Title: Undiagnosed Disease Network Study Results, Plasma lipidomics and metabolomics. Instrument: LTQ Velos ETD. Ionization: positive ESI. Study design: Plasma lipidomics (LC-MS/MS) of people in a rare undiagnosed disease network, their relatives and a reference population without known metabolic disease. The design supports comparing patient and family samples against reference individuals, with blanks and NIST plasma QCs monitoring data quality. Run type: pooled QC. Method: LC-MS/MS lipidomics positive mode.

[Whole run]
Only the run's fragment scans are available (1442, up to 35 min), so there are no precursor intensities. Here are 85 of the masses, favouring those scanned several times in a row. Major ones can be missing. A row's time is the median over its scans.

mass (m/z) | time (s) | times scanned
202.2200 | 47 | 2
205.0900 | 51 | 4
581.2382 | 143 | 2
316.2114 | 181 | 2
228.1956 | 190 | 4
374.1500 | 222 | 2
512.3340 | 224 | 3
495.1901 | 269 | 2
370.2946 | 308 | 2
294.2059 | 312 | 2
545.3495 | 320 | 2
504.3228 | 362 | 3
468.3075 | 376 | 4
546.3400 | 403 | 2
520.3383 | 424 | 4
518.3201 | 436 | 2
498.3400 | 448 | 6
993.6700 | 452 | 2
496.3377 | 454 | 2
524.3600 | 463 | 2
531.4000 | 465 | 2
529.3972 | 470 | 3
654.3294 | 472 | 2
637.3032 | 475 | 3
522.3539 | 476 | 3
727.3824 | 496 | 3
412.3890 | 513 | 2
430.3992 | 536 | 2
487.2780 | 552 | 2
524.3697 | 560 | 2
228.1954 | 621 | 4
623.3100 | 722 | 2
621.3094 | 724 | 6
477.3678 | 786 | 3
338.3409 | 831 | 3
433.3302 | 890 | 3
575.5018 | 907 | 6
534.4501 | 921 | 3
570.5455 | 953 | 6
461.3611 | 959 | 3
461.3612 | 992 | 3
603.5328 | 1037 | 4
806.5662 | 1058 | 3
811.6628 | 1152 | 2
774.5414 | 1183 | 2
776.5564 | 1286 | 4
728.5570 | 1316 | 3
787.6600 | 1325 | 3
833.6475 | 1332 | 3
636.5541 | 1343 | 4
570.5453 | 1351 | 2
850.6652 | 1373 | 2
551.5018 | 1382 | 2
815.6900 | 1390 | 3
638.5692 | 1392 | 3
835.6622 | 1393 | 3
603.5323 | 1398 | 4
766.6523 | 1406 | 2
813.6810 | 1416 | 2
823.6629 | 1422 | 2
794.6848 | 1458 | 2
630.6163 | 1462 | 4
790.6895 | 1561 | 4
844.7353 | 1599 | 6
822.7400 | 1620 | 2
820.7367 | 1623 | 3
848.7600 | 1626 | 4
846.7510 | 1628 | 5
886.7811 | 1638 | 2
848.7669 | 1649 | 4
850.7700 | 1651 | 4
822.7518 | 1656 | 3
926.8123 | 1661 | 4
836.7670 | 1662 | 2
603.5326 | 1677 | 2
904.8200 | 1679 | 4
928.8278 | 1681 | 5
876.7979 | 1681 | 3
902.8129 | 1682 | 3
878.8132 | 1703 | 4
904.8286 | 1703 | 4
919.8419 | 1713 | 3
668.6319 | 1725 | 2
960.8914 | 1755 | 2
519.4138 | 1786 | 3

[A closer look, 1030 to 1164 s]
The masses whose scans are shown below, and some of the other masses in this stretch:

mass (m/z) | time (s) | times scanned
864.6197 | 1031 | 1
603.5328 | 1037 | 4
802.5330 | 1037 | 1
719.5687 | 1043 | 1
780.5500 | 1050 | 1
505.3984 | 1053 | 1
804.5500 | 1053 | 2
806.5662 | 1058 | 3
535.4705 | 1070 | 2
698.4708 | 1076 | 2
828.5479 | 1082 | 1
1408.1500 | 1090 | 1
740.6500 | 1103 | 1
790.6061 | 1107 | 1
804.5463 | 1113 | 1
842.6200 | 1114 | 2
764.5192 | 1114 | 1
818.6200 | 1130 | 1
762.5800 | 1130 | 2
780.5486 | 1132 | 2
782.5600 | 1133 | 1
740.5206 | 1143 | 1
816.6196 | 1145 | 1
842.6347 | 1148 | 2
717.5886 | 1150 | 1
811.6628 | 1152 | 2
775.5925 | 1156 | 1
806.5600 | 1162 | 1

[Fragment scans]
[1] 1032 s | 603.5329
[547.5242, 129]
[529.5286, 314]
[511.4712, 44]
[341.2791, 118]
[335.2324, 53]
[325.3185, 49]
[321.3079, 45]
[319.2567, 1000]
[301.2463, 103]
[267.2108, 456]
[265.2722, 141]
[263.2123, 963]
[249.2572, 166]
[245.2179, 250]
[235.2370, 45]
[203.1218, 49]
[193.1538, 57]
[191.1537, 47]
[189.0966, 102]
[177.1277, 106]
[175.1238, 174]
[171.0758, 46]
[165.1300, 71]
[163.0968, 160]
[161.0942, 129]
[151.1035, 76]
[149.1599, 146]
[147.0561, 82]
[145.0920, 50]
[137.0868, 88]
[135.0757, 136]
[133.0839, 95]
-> Tentative composition C39H71O4+. Much of the strong signal is not assigned to this ion.

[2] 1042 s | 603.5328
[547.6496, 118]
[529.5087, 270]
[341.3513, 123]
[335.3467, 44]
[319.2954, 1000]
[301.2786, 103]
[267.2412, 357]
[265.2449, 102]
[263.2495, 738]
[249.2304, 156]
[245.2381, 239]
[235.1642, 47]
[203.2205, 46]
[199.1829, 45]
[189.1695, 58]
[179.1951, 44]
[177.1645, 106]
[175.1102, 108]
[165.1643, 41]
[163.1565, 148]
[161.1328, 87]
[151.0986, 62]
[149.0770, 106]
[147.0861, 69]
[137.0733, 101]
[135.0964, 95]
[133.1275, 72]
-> Tentative composition C39H71O4+. Much of the strong signal is not assigned to this ion.

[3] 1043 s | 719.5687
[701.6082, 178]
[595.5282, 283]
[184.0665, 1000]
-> Tentative composition C39H80N2O7P+. This scan alone may not settle the call.

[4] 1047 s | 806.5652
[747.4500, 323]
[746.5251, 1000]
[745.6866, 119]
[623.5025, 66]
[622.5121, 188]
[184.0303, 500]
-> Tentative composition C46H81NO8P+.
Annotated peaks:
746.5251 C44H75O7P+•

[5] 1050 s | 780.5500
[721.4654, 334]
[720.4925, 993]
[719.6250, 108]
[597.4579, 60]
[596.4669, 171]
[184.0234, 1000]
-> Likely the lipid PC 36:5 (C44H78NO8P, [M+H]+).
Annotated peaks:
720.4925 C41H71NO7P+ (C3H8O lost)
184.0234 C7H6NO5+

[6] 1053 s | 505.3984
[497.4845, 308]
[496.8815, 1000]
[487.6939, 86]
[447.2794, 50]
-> Tentative composition C30H53N2O4+. This scan alone may not settle the call. Much of the strong signal is not assigned to this ion.

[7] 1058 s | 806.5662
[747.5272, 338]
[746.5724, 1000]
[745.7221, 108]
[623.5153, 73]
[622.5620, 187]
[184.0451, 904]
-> Tentative composition C46H81NO8P+. This scan alone may not settle the call.

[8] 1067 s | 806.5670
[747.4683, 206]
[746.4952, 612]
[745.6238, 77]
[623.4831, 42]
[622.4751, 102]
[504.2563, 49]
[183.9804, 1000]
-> C46H81NO8P+; most likely C46H80NO8P as [M+H]+. No structure assigned. This scan alone may not settle the call.

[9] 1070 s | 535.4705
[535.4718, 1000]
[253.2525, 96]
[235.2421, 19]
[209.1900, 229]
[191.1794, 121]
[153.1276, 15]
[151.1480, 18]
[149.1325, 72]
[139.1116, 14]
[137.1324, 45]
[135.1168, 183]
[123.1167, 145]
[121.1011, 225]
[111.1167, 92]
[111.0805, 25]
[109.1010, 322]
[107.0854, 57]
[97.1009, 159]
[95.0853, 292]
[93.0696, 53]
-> Tentative composition C34H63O4+.
Annotated peaks:
535.4718 precursor
253.2525 C17H33O+
235.2421 C17H31+
209.1900 C14H25O+
191.1794 C14H23+
153.1276 C10H17O+
151.1480 C11H19+
149.1325 C11H17+
139.1116 C9H15O+
137.1324 C10H17+
135.1168 C10H15+
123.1167 C9H15+
121.1011 C9H13+
111.1167 C8H15+
111.0805 C7H11O+
109.1010 C8H13+
107.0854 C8H11+
97.1009 C7H13+
95.0853 C7H11+
93.0696 C7H9+

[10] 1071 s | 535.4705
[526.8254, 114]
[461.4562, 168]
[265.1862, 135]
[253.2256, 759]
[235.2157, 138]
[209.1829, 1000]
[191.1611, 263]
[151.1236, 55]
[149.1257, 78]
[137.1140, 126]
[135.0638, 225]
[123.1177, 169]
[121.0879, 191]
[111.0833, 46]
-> Ion formula C34H63O4+; adduct and structure open. This scan alone may not settle the call. Much of the strong signal is not assigned to this ion.

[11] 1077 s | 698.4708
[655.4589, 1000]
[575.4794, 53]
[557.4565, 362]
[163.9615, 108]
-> Lipid: PE 33:4 (C38H68NO8P, [M+H]+). Sum composition; the individual chains are not resolved.
Annotated peaks:
655.4589 C36H66NO7P+•
557.4565 C36H61O4+

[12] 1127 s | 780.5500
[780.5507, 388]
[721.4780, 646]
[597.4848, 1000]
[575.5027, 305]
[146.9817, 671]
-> C42H80NNaO8P+; most likely C42H80NO8P as [M+Na]+. No structure assigned.
Annotated peaks:
780.5507 precursor
721.4780 C39H71NaO8P+ (C3H9N lost)
146.9817 C2H5NaO4P+

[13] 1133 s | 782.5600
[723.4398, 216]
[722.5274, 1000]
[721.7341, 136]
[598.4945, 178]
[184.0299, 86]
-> Tentative composition C42H82NNaO8P+. This scan alone may not settle the call.

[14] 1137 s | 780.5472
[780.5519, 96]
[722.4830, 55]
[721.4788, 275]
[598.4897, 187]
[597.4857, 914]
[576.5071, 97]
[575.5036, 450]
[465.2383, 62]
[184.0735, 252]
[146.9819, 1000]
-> A weak lead: PC 34:2, C42H80NO8P, [M+Na]+.
Annotated peaks:
780.5519 precursor
721.4788 C39H71NaO8P+ (C3H9N lost)
465.2383 C23H39NaO6P+
146.9819 C2H5NaO4P+

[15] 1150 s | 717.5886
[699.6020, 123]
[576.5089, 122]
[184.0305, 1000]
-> Likely the lipid SM 35:1;O2 (C40H81N2O6P, [M+H]+).
Annotated peaks:
576.5089 C33H71NO4P+

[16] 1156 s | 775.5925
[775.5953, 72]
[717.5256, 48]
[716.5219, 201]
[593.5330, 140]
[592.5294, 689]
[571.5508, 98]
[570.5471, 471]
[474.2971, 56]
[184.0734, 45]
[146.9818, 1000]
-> Tentative composition C42H84N2O8P+. Likely class: Glycerophospholipids. This scan alone may not settle the call.
Annotated peaks:
775.5953 precursor
716.5219 C39H75NO8P+ (C3H9N lost)
592.5294 C37H70NO4+
570.5471 C35H72NO4+
474.2971 C24H45NO6P+
184.0734 C5H15NO4P+

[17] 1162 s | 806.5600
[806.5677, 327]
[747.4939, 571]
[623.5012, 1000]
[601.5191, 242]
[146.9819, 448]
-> Likely the lipid PC 36:3 (C44H82NO8P, [M+Na]+).
Annotated peaks:
806.5677 precursor
747.4939 C41H73NaO8P+ (C3H9N lost)
146.9819 C2H5NaO4P+

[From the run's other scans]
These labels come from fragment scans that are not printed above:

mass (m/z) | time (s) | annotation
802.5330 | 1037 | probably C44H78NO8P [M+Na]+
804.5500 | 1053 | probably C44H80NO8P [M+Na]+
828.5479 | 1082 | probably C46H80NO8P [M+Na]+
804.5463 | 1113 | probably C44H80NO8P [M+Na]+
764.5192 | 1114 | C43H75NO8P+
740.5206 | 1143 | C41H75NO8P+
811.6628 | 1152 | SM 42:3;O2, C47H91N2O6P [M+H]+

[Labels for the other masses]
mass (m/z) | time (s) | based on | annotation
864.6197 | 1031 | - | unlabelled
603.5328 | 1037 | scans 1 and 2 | tentatively C39H71O4+ (the spectrum may be mixed)
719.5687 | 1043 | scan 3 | tentatively C39H80N2O7P+
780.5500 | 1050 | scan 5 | likely PC 36:5, C44H78NO8P [M+H]+
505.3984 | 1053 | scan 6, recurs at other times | tentatively C30H53N2O4+ (the spectrum may be mixed) (perhaps background, or a peak's tail)
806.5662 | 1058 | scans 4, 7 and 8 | probably C46H80NO8P [M+H]+
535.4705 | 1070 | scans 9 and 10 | tentatively C34H63O4+
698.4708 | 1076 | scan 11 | PE 33:4, C38H68NO8P [M+H]+
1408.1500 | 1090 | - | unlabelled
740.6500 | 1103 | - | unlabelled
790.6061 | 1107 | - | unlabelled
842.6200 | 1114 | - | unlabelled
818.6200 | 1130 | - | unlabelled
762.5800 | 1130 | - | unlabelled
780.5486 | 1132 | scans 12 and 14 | tentatively PC 34:2, C42H80NO8P [M+Na]+
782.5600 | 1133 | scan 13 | tentatively C42H82NNaO8P+
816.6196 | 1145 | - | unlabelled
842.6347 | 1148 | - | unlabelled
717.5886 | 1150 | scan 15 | likely SM 35:1;O2, C40H81N2O6P [M+H]+
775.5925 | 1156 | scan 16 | tentatively C42H84N2O8P+
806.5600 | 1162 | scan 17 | likely PC 36:3, C44H82NO8P [M+Na]+